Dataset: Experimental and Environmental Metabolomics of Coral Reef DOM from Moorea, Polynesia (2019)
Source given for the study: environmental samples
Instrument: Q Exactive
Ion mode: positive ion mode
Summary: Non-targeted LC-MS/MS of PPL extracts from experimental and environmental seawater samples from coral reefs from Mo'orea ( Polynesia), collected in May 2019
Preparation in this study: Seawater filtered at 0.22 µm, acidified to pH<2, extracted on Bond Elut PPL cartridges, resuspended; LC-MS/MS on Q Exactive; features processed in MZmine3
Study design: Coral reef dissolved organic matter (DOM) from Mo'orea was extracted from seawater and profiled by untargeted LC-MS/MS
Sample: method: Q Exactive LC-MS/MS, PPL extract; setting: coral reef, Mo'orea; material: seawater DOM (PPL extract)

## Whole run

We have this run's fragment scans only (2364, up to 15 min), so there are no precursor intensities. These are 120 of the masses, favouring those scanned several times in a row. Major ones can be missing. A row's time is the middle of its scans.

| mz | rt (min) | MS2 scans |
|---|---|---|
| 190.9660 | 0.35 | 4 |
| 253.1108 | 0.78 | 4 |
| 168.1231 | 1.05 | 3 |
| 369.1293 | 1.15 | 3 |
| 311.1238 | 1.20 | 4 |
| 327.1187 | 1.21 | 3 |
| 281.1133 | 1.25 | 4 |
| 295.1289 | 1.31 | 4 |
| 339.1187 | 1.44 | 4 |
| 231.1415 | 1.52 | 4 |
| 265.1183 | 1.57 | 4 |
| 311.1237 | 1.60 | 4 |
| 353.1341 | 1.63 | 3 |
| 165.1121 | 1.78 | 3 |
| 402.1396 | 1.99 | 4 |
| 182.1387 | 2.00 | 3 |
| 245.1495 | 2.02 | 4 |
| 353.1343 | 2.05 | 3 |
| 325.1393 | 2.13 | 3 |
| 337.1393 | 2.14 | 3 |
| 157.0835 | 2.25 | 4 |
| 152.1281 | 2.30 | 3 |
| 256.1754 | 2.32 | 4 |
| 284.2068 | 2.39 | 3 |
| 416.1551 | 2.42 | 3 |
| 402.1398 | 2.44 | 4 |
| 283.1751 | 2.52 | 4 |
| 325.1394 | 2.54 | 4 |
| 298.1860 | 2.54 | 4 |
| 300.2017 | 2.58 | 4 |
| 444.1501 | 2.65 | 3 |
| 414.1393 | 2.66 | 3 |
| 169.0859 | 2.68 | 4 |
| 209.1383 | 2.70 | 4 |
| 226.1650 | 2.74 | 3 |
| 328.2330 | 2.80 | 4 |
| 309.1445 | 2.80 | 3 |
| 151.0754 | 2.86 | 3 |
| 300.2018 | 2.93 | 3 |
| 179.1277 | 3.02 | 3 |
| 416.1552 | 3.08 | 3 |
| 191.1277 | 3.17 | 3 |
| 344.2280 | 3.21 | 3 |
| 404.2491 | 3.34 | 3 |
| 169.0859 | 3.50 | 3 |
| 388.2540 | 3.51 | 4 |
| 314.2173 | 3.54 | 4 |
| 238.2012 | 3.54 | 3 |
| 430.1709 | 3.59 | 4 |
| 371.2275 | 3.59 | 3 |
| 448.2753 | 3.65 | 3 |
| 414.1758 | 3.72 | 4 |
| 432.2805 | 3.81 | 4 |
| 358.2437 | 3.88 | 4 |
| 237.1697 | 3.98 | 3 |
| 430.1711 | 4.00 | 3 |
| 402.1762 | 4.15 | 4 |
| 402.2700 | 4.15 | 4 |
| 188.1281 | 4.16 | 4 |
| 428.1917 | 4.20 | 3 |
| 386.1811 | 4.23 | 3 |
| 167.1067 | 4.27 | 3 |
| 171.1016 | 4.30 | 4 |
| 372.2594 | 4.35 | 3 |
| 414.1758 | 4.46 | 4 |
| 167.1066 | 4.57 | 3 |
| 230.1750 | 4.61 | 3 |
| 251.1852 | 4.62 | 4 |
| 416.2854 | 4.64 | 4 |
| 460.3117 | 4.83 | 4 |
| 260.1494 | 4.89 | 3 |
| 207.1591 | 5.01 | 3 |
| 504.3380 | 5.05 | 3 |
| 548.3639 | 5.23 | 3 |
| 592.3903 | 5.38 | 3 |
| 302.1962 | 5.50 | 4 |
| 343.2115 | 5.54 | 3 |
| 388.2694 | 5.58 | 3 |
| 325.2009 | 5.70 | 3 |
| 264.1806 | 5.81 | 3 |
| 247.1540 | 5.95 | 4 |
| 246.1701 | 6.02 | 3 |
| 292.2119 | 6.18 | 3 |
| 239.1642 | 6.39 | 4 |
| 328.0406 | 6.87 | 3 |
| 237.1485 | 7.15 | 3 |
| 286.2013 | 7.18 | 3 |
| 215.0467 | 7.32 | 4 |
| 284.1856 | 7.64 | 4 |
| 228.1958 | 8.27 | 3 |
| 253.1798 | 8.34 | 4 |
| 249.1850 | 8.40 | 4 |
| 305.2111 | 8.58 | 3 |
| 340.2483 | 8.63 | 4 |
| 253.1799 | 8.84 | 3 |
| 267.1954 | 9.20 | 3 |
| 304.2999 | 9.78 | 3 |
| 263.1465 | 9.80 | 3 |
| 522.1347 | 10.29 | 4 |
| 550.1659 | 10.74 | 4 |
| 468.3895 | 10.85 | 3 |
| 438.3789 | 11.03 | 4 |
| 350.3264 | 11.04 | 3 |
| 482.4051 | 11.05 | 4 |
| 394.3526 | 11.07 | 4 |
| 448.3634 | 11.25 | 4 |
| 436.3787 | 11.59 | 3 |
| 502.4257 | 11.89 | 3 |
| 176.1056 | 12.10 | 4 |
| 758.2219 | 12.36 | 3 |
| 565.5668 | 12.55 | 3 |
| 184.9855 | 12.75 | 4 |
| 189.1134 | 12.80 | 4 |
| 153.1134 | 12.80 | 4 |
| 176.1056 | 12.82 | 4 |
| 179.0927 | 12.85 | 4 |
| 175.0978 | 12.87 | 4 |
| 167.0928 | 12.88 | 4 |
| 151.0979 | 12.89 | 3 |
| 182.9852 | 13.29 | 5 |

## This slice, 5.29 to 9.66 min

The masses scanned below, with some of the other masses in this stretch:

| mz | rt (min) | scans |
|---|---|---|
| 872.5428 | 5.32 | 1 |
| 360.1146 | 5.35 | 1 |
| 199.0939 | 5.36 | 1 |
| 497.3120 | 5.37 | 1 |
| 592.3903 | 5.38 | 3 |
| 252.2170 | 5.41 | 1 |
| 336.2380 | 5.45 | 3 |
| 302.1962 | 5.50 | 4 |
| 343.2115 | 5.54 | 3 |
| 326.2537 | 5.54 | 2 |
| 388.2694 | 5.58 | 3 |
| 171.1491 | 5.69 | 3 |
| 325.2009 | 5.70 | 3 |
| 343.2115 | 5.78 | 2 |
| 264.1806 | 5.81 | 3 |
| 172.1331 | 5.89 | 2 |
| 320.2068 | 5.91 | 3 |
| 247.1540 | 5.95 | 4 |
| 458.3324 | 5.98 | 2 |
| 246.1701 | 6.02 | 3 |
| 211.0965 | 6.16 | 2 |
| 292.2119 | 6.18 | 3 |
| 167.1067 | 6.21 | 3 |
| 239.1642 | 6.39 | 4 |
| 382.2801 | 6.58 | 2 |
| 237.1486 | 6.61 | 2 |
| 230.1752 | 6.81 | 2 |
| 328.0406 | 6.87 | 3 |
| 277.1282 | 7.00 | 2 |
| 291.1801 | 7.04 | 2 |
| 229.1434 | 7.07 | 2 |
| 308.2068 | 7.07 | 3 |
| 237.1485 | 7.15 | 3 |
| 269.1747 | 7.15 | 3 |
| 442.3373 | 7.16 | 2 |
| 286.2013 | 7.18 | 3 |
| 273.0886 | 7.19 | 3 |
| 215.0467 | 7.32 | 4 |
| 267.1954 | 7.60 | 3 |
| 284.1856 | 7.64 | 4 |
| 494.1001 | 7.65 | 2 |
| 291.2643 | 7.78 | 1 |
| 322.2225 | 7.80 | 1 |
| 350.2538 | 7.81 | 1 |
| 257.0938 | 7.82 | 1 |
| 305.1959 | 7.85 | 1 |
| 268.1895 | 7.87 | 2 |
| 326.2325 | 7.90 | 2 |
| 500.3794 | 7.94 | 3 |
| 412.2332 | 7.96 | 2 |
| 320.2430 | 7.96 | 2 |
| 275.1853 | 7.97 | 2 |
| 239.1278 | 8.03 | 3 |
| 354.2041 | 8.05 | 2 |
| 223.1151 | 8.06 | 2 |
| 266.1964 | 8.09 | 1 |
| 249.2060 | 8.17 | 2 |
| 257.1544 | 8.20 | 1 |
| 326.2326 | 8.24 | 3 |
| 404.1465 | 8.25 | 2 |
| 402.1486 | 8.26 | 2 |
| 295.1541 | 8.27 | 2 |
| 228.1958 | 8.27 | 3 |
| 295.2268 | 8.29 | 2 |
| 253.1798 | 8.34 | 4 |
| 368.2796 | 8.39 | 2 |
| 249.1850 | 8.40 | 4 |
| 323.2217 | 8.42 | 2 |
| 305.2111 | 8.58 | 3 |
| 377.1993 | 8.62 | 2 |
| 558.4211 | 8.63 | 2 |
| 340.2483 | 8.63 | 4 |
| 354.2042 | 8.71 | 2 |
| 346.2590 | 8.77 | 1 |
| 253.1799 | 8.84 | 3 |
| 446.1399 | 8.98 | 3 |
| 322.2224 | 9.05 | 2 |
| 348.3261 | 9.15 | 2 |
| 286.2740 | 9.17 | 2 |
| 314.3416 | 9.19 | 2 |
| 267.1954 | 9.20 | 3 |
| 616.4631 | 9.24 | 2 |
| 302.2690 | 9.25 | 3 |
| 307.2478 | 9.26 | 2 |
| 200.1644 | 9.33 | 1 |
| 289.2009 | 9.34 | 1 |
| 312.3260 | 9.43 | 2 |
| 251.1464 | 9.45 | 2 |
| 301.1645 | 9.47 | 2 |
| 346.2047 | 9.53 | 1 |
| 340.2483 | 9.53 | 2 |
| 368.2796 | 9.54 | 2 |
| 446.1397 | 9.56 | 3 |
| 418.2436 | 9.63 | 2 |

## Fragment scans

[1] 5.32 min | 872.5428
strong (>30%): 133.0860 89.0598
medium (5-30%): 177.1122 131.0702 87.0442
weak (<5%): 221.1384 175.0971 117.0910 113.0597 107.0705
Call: [M+NH4]+ of C38H78O20, probably OCCOCCOCCOCCOCCOCCOCCOCCOCCOCCOCCOCCOCCOCCOCCOCCOCCOCCOCCO.
Fragment ions: 87.0442 C4H7O2+; 89.0598 C4H9O2+ from *CCOCCO; 131.0702 C6H11O3+; 133.0860 C6H13O3+ from *CCOCCOCCO; 177.1122 C8H17O4+ from *CCOCCOCCOCCO
Possible structures for C38H78O20 [M+NH4]+ (probability): OCCOCCOCCOCCOCCOCCOCCOCCOCCOCCOCCOCCOCCOCCOCCOCCOCCOCCOCCO 0.73; other 0.27

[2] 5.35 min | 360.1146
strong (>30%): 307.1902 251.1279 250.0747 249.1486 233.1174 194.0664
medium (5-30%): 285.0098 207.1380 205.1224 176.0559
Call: Probably not a sample metabolite as such: calcium adduct ion, CaC14H26NO5S+.

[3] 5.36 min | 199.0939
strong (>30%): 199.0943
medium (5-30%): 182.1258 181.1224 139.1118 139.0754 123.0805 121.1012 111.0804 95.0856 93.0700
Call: Best ion formula, uncertain: C8H16NaO4+.
Fragment ions: 93.0700 C7H9+; 95.0856 C7H11+; 111.0804 C7H11O+; 123.0805 C8H11O+; 139.0754 C8H11O2+; 199.0943 C8H16NaO4+ (precursor)

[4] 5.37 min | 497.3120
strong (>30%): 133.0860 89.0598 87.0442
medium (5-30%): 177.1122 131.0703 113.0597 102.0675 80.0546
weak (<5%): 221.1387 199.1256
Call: Fragments with one fitting formula: 133.0860 C6H13O3+, 131.0703 C6H11O3+, 113.0597 C6H9O2+, 89.0598 C4H9O2+, 87.0442 C4H7O2+. Ranked ion formulas (unconfirmed): C27H45O8+ 0.17.

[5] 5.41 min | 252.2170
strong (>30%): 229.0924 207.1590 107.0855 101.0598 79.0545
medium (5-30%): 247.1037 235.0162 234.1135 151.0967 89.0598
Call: Best ion formula, uncertain: C12H30NO4+.
Fragment ions: 79.0545 C6H7+; 89.0598 C4H9O2+; 101.0598 C5H9O2+; 107.0855 C8H11+; 151.0967 C6H15O4+; 207.1590 C10H23O4+ (loss of C2H7N)

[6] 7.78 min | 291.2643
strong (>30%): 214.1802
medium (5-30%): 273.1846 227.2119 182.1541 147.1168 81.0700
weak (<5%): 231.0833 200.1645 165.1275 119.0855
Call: Fragments with one fitting formula: 81.0700 C6H9+.

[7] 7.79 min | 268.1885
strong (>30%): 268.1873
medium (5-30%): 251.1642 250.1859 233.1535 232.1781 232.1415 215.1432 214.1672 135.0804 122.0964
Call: Best ion formula, uncertain: C13H27NNaO3+. This ion alone may not settle the call.

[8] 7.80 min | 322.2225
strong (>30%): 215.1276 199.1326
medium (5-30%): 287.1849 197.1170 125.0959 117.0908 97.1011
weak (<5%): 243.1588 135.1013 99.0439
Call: The ion is C15H32NO6+. Much of the strong signal is not assigned to this ion.

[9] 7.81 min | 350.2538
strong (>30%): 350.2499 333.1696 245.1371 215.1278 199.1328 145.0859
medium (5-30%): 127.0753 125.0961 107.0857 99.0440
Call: Best ion formula, uncertain: C17H36NO6+. This spectrum alone may not be enough to confirm it.
Fragment ions: 99.0440 C5H7O2+; 107.0857 C8H11+; 125.0961 C8H13O+; 127.0753 C7H11O2+; 145.0859 C7H13O3+; 350.2499 C17H36NO6+ (precursor)

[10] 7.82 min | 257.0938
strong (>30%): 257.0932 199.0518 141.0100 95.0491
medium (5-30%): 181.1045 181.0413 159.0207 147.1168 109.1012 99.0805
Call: Fragments with one fitting formula: 147.1168 C11H15+, 109.1012 C8H13+, 99.0805 C6H11O+, 95.0491 C6H7O+. Ranked ion formulas (unconfirmed): C12H18O4P+ 0.48.

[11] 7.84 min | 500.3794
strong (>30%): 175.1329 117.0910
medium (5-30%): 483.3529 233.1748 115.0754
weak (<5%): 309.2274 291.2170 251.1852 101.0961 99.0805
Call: [M+NH4]+ of C24H50O9, probably PPG (8), CC(O)COC(C)COC(C)COC(C)COC(C)COC(C)COC(C)COC(C)CO.
Fragment ions: 99.0805 C6H11O+; 115.0754 C6H11O2+; 117.0910 C6H13O2+; 175.1329 C9H19O3+; 233.1748 C12H25O4+; 483.3529 C24H51O9+ (loss of NH3)
Possible structures for C24H50O9 [M+NH4]+ (probability): PPG (8), CC(O)COC(C)COC(C)COC(C)COC(C)COC(C)COC(C)COC(C)CO 0.77; OCCCOCCCOCCCOCCCOCCCOCCCOCCCOCCCO 0.05; CC(O)COC(C)COC(C)COC(C)COCC(C)OCC(C)OCC(C)OCC(C)O 0.04; other 0.14

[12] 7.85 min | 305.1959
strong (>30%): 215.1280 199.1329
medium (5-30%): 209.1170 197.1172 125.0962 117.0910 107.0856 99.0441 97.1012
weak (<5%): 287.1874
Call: Tentatively 9-[2-(2-ethoxyethoxy)ethoxy]-9-oxononanoic acid, CCOCCOCCOC(=O)CCCCCCCC(=O)O or a related isomer (C15H28O6, [M+H]+).
Fragment ions: 97.1012 C7H13+; 99.0441 C5H7O2+; 107.0856 C8H11+; 117.0910 C6H13O2+; 125.0962 C8H13O+; 199.1329 C11H19O3+; 209.1170 C12H17O3+; 215.1280 C11H19O4+ (loss of C4H10O2)
Possible structures for C15H28O6 [M+H]+ (probability): 9-[2-(2-ethoxyethoxy)ethoxy]-9-oxononanoic acid, CCOCCOCCOC(=O)CCCCCCCC(=O)O 0.35; other 0.65

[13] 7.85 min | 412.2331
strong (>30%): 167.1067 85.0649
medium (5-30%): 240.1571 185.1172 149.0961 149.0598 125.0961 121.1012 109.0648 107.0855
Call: Likely formula C21H30O7 ([M+NH4]+, ion C21H34NO7+).
Fragment ions: 85.0649 C5H9O+; 107.0855 C8H11+; 109.0648 C7H9O+; 121.1012 C9H13+; 125.0961 C8H13O+; 149.0598 C9H9O2+; 149.0961 C10H13O+; 167.1067 C10H15O2+; 185.1172 C10H17O3+

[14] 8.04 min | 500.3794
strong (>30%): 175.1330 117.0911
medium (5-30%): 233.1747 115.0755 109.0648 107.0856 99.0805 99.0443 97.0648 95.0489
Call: [M+NH4]+ of C24H50O9, probably PPG (8), CC(O)COC(C)COC(C)COC(C)COC(C)COC(C)COC(C)COC(C)CO. Likely class: Organooxygen compounds.
Fragment ions: 95.0489 C6H7O+; 97.0648 C6H9O+; 99.0443 C5H7O2+; 99.0805 C6H11O+; 107.0856 C8H11+; 109.0648 C7H9O+; 115.0755 C6H11O2+; 117.0911 C6H13O2+; 175.1330 C9H19O3+; 233.1747 C12H25O4+
Possible structures for C24H50O9 [M+NH4]+ (probability): PPG (8), CC(O)COC(C)COC(C)COC(C)COC(C)COC(C)COC(C)COC(C)CO 0.73; OCCCOCCCOCCCOCCCOCCCOCCCOCCCOCCCO 0.05; CC(O)COC(C)COC(C)COC(C)COCC(C)OCC(C)OCC(C)OCC(C)O 0.04; other 0.18

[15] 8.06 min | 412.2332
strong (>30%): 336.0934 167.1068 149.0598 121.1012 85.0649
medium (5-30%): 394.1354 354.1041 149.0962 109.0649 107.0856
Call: Likely formula C21H30O7 ([M+NH4]+, ion C21H34NO7+).
Fragment ions: 85.0649 C5H9O+; 107.0856 C8H11+; 109.0649 C7H9O+; 121.1012 C9H13+; 149.0598 C9H9O2+; 149.0962 C10H13O+; 167.1068 C10H15O2+

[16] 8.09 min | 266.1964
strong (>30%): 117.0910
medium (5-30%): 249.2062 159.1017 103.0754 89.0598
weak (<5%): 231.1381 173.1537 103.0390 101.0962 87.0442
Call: Ranked ion formulas (unconfirmed): C12H28NO5+ 0.71. Assuming C12H28NO5+: assigned product ions: 173.1537 C10H21O2+, 117.0910 C6H13O2+, 103.0754 C5H11O2+, 103.0390 C4H7O3+, 89.0598 C4H9O2+, 87.0442 C4H7O2+.

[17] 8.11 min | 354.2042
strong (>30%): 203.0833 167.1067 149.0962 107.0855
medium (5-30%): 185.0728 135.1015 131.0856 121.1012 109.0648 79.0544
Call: Fragments with one fitting formula: 167.1067 C10H15O2+, 149.0962 C10H13O+, 135.1015 C6H15O3+, 131.0856 C10H11+, 121.1012 C9H13+, 109.0648 C7H9O+, 107.0855 C8H11+, 79.0544 C6H7+.

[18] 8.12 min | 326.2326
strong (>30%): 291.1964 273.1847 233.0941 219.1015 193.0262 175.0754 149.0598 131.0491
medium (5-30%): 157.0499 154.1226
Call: Best ion formula, uncertain: C18H32NO4+.
Fragment ions: 131.0491 C9H7O+; 149.0598 C9H9O2+; 154.1226 C9H16NO+; 157.0499 C7H9O4+; 175.0754 C11H11O2+; 273.1847 C18H25O2+ (loss of 2 H2O + NH3); 291.1964 C18H27O3+ (loss of H2O + NH3)

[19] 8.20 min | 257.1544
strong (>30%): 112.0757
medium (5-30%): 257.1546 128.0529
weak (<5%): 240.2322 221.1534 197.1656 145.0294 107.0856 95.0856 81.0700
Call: The ion is C17H21O2+. May be an in-source fragment. Much of the strong signal is not assigned to this ion.

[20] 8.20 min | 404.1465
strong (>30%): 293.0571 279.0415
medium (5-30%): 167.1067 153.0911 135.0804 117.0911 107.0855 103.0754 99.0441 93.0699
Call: Best ion formula, uncertain: C15H33BrNO6+. What was isolated is the M+2 isotope of that ion.

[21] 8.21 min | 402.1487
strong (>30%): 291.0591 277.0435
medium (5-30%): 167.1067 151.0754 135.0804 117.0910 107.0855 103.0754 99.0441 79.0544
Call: Best ion formula, uncertain: C15H33BrNO6+.
Fragment ions: 79.0544 C6H7+; 99.0441 C5H7O2+; 103.0754 C5H11O2+; 107.0855 C8H11+; 117.0910 C6H13O2+; 135.0804 C9H11O+; 151.0754 C9H11O2+; 167.1067 C10H15O2+; 291.0591 C12H20BrO3+

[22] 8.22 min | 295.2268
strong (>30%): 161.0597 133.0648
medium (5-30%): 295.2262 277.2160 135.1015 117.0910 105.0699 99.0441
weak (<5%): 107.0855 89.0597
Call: The ion is C18H31O3+.

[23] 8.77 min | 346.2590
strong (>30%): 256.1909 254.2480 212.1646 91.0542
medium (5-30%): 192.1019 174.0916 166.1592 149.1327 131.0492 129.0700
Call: Best ion formula, uncertain: C18H36NO5+.
Fragment ions: 91.0542 C7H7+; 129.0700 C10H9+; 131.0492 C9H7O+; 149.1327 C11H17+; 166.1592 C11H20N+; 174.0916 C11H12NO+; 212.1646 C12H22NO2+; 254.2480 C16H32NO+ (loss of C2H4O4); 256.1909 C14H26NO3+ (loss of C4H10O2)

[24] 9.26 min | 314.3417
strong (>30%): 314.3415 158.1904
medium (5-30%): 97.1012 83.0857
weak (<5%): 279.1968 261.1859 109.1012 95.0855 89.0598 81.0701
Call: The ion is C20H44NO+.
Fragment ions: 81.0701 C6H9+; 83.0857 C6H11+; 95.0855 C7H11+; 97.1012 C7H13+; 109.1012 C8H13+; 158.1904 C10H24N+; 314.3415 C20H44NO+ (precursor)

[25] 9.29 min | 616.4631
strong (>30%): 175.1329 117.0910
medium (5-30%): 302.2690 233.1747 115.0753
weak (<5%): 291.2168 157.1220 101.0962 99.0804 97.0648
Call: [M+NH4]+ of C30H62O11: PPG (10), CC(O)COC(C)COC(C)COC(C)COC(C)COC(C)COC(C)COC(C)COC(C)COC(C)CO, or an isomer much like it. Likely class: Organooxygen compounds.
Fragment ions: 99.0804 C6H11O+; 101.0962 C6H13O+; 115.0753 C6H11O2+; 117.0910 C6H13O2+; 175.1329 C9H19O3+; 233.1747 C12H25O4+; 302.2690 C17H36NO3+
Possible structures for C30H62O11 [M+NH4]+ (probability): PPG (10), CC(O)COC(C)COC(C)COC(C)COC(C)COC(C)COC(C)COC(C)COC(C)COC(C)CO 0.48; CC(O)COC(C)COC(C)COC(C)COC(C)COCC(C)OCC(C)OCC(C)OCC(C)OCC(C)O 0.10; other 0.42

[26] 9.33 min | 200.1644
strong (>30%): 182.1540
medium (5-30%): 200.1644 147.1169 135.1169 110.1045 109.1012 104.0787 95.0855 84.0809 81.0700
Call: The ion is C11H22NO2+.
Fragment ions: 81.0700 C6H9+; 84.0809 C5H10N+; 95.0855 C7H11+; 109.1012 C8H13+ (loss of C3H9NO2); 135.1169 C10H15+; 147.1169 C11H15+ (loss of 2 H2O + NH3); 182.1540 C11H20NO+ (loss of H2O); 200.1644 C11H22NO2+ (precursor)
Possible structures for C11H21NO2 [M+H]+ (probability): 11-iminoundecanoic acid, N=CCCCCCCCCCC(=O)O 0.21; other 0.79

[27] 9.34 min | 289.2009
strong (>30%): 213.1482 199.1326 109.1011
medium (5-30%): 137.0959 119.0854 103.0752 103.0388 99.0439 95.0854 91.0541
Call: Likely formula C15H28O5 ([M+H]+, ion C15H29O5+).
Fragment ions: 91.0541 C7H7+; 95.0854 C7H11+; 99.0439 C5H7O2+; 103.0388 C4H7O3+; 103.0752 C5H11O2+; 109.1011 C8H13+; 119.0854 C9H11+; 137.0959 C9H13O+; 199.1326 C11H19O3+ (loss of C4H10O2); 213.1482 C12H21O3+ (loss of C3H8O2)

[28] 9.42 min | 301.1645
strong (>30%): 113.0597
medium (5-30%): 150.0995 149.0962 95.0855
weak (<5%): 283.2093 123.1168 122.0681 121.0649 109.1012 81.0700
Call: The ion is C15H25O6+. This ion alone may not settle the call.
Fragment ions: 81.0700 C6H9+; 95.0855 C7H11+; 113.0597 C6H9O2+; 121.0649 C8H9O+; 149.0962 C10H13O+

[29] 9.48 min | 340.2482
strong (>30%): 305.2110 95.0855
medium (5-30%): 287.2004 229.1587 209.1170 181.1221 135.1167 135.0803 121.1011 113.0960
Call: The ion is C19H34NO4+.
Fragment ions: 95.0855 C7H11+; 113.0960 C7H13O+; 121.1011 C9H13+; 135.0803 C9H11O+; 135.1167 C10H15+; 181.1221 C11H17O2+; 209.1170 C12H17O3+; 229.1587 C16H21O+; 287.2004 C19H27O2+ (loss of 2 H2O + NH3); 305.2110 C19H29O3+ (loss of H2O + NH3)

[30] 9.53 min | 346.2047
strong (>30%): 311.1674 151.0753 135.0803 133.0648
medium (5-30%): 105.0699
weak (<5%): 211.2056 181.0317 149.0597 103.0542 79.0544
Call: Likely formula C17H28O4S ([M+NH4]+, ion C17H32NO4S+).
Fragment ions: 105.0699 C8H9+; 133.0648 C9H9O+; 135.0803 C9H11O+; 151.0753 C9H11O2+; 311.1674 C17H27O3S+ (loss of H2O + NH3)

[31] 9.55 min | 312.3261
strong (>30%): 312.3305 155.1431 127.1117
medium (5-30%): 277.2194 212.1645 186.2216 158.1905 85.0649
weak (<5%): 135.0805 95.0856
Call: The ion is C20H42NO+.
Fragment ions: 85.0649 C5H9O+; 95.0856 C7H11+; 127.1117 C8H15O+; 155.1431 C10H19O+; 158.1905 C10H24N+; 186.2216 C12H28N+

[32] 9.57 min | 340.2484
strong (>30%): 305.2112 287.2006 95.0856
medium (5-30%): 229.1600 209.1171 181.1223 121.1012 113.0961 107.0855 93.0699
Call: Likely formula C19H30O4 ([M+NH4]+, ion C19H34NO4+).
Fragment ions: 93.0699 C7H9+; 95.0856 C7H11+; 107.0855 C8H11+; 113.0961 C7H13O+; 121.1012 C9H13+; 181.1223 C11H17O2+; 209.1171 C12H17O3+; 287.2006 C19H27O2+ (loss of 2 H2O + NH3); 305.2112 C19H29O3+ (loss of H2O + NH3)

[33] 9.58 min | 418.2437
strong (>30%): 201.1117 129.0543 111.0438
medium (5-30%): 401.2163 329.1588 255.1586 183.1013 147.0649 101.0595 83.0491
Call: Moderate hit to (AA-BD)2 cylic, O=C1CCCCC(=O)OCCCCOC(=O)CCCCC(=O)OCCCCO1; C20H32O8 as [M+NH4]+. The formula is firmer than the structure.
Fragment ions: 83.0491 C5H7O+; 101.0595 C5H9O2+; 111.0438 C6H7O2+; 129.0543 C6H9O3+; 147.0649 C6H11O4+; 183.1013 C10H15O3+; 201.1117 C10H17O4+; 255.1586 C14H23O4+; 401.2163 C20H33O8+ (loss of NH3)

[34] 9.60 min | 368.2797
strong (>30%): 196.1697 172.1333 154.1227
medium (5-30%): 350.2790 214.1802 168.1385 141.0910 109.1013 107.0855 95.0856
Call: The ion is C21H38NO4+.
Fragment ions: 95.0856 C7H11+; 107.0855 C8H11+; 109.1013 C8H13+; 141.0910 C8H13O2+; 154.1227 C9H16NO+; 168.1385 C10H18NO+; 172.1333 C9H18NO2+; 196.1697 C12H22NO+; 214.1802 C12H24NO2+

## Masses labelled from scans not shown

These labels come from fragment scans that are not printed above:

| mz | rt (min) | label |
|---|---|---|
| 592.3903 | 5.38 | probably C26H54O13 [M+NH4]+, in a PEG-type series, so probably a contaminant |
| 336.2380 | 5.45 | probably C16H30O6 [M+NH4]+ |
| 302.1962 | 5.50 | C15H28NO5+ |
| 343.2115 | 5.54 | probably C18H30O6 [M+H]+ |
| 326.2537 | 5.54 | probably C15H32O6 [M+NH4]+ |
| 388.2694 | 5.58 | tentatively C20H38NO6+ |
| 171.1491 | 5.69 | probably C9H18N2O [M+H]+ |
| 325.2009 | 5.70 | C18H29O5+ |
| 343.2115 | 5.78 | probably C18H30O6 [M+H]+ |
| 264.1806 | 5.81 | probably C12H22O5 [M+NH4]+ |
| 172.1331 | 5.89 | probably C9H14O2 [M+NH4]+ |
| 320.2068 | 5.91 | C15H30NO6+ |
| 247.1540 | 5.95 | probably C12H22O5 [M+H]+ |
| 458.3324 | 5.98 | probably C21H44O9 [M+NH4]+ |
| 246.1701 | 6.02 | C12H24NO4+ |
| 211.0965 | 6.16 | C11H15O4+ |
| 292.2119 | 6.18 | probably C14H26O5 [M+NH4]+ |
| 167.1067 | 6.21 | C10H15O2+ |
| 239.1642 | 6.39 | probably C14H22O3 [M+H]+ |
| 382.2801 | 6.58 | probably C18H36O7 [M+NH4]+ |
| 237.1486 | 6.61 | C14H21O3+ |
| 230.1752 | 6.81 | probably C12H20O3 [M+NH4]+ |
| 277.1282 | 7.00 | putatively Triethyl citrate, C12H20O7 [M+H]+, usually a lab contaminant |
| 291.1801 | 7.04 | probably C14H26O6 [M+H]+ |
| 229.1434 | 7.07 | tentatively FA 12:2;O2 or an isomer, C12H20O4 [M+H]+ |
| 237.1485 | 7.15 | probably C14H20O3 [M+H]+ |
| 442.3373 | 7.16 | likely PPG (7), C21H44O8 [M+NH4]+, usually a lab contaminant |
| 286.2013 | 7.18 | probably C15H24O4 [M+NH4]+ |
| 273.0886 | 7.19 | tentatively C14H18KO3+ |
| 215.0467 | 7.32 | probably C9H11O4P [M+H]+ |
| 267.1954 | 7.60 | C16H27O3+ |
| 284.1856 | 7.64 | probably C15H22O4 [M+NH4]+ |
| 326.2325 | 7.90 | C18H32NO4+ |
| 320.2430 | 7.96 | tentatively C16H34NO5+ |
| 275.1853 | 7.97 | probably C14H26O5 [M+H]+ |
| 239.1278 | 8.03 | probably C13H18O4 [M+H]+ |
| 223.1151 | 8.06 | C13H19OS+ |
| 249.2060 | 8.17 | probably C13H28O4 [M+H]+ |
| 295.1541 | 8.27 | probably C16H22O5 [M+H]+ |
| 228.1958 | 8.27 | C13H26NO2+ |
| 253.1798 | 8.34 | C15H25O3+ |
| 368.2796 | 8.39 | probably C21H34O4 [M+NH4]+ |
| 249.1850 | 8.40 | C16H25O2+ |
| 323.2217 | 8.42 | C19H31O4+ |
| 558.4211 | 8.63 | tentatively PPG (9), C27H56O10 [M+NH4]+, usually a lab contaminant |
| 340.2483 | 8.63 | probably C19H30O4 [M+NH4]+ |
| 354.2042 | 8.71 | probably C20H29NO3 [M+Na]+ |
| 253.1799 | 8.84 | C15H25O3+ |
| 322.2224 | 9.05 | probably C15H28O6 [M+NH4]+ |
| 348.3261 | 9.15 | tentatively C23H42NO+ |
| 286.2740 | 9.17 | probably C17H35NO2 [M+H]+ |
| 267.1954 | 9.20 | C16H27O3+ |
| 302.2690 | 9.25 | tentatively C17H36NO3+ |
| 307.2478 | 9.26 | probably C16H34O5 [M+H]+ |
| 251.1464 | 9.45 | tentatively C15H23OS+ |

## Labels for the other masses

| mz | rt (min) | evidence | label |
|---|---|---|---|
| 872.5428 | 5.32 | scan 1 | likely OCCOCCOCCOCCOCCOCCOCCOCCOCCOCCOCCOCCOCCOCCOCCOCCOCCOCCOCCO, C38H78O20 [M+NH4]+, usually a lab contaminant |
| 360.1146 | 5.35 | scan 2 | probably a calcium adduct ion |
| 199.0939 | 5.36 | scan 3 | tentatively C8H16NaO4+ |
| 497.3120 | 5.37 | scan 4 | unknown |
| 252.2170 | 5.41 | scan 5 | tentatively C12H30NO4+ |
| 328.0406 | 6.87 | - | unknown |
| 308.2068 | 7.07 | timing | probably [M+NH4]+ of the molecule that gives 291.1801 (C14H26O6) |
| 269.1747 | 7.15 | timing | probably [M+H]+ of the molecule that gives 286.2013 (C15H24O4) |
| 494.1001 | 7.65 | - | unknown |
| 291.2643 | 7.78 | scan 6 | unknown |
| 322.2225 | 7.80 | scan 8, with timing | probably [M+NH4]+ of the molecule that gives 305.1959 (C15H28O6) |
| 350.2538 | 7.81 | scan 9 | tentatively C17H36NO6+ |
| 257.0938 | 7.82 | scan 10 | unknown |
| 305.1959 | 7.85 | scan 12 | tentatively 9-[2-(2-ethoxyethoxy)ethoxy]-9-oxononanoic acid or an isomer, C15H28O6 [M+H]+ |
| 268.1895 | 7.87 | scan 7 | tentatively C13H27NNaO3+ |
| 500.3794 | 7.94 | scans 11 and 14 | likely PPG (8), C24H50O9 [M+NH4]+, usually a lab contaminant |
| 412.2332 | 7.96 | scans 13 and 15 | probably C21H30O7 [M+NH4]+ |
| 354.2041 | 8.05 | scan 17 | unknown |
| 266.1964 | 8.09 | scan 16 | unknown |
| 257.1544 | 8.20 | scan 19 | probably C17H21O2+ (the spectrum may be mixed) |
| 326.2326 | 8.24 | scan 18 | tentatively C18H32NO4+ |
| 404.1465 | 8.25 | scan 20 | perhaps an isotope peak of C15H33BrNO6+ |
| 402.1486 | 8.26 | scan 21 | tentatively C15H33BrNO6+ |
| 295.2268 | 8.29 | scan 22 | probably C18H31O3+ |
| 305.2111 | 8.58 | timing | probably [M+H-H2O]+ of the molecule that gives 340.2483 (C19H30O4) |
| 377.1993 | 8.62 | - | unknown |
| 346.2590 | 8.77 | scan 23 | tentatively C18H36NO5+ |
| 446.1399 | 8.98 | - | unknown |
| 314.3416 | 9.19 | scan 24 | C20H44NO+ |
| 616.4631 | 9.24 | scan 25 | PPG (10) or an isomer, C30H62O11 [M+NH4]+, usually a lab contaminant |
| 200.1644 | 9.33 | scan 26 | C11H22NO2+ |
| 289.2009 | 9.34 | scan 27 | probably C15H28O5 [M+H]+ |
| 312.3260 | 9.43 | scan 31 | C20H42NO+ |
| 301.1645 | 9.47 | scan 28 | probably C15H25O6+ |
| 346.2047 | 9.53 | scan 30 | probably C17H28O4S [M+NH4]+ |
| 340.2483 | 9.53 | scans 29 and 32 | probably C19H30O4 [M+NH4]+ |
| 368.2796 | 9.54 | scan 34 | C21H38NO4+ |
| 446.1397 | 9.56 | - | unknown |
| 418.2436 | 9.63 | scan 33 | tentatively (AA-BD)2 cylic or an isomer, C20H32O8 [M+NH4]+, usually a lab contaminant |

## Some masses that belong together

- At 7.04 min, 2 masses probably come from one molecule, C14H26O6: 291.1801 [M+H]+ and 308.2068 [M+NH4]+.
- At 7.18 min, 2 masses probably come from one molecule, C15H24O4: 286.2013 [M+NH4]+ and 269.1747 [M+H]+.
- At 7.85 min, 2 masses probably come from one molecule, tentatively 9-[2-(2-ethoxyethoxy)ethoxy]-9-oxononanoic acid or an isomer (C15H28O6): 305.1959 [M+H]+ and 322.2225 [M+NH4]+.
- At 8.63 min, 2 masses probably come from one molecule, C19H30O4: 340.2483 [M+NH4]+ and 305.2111 [M+H-H2O]+.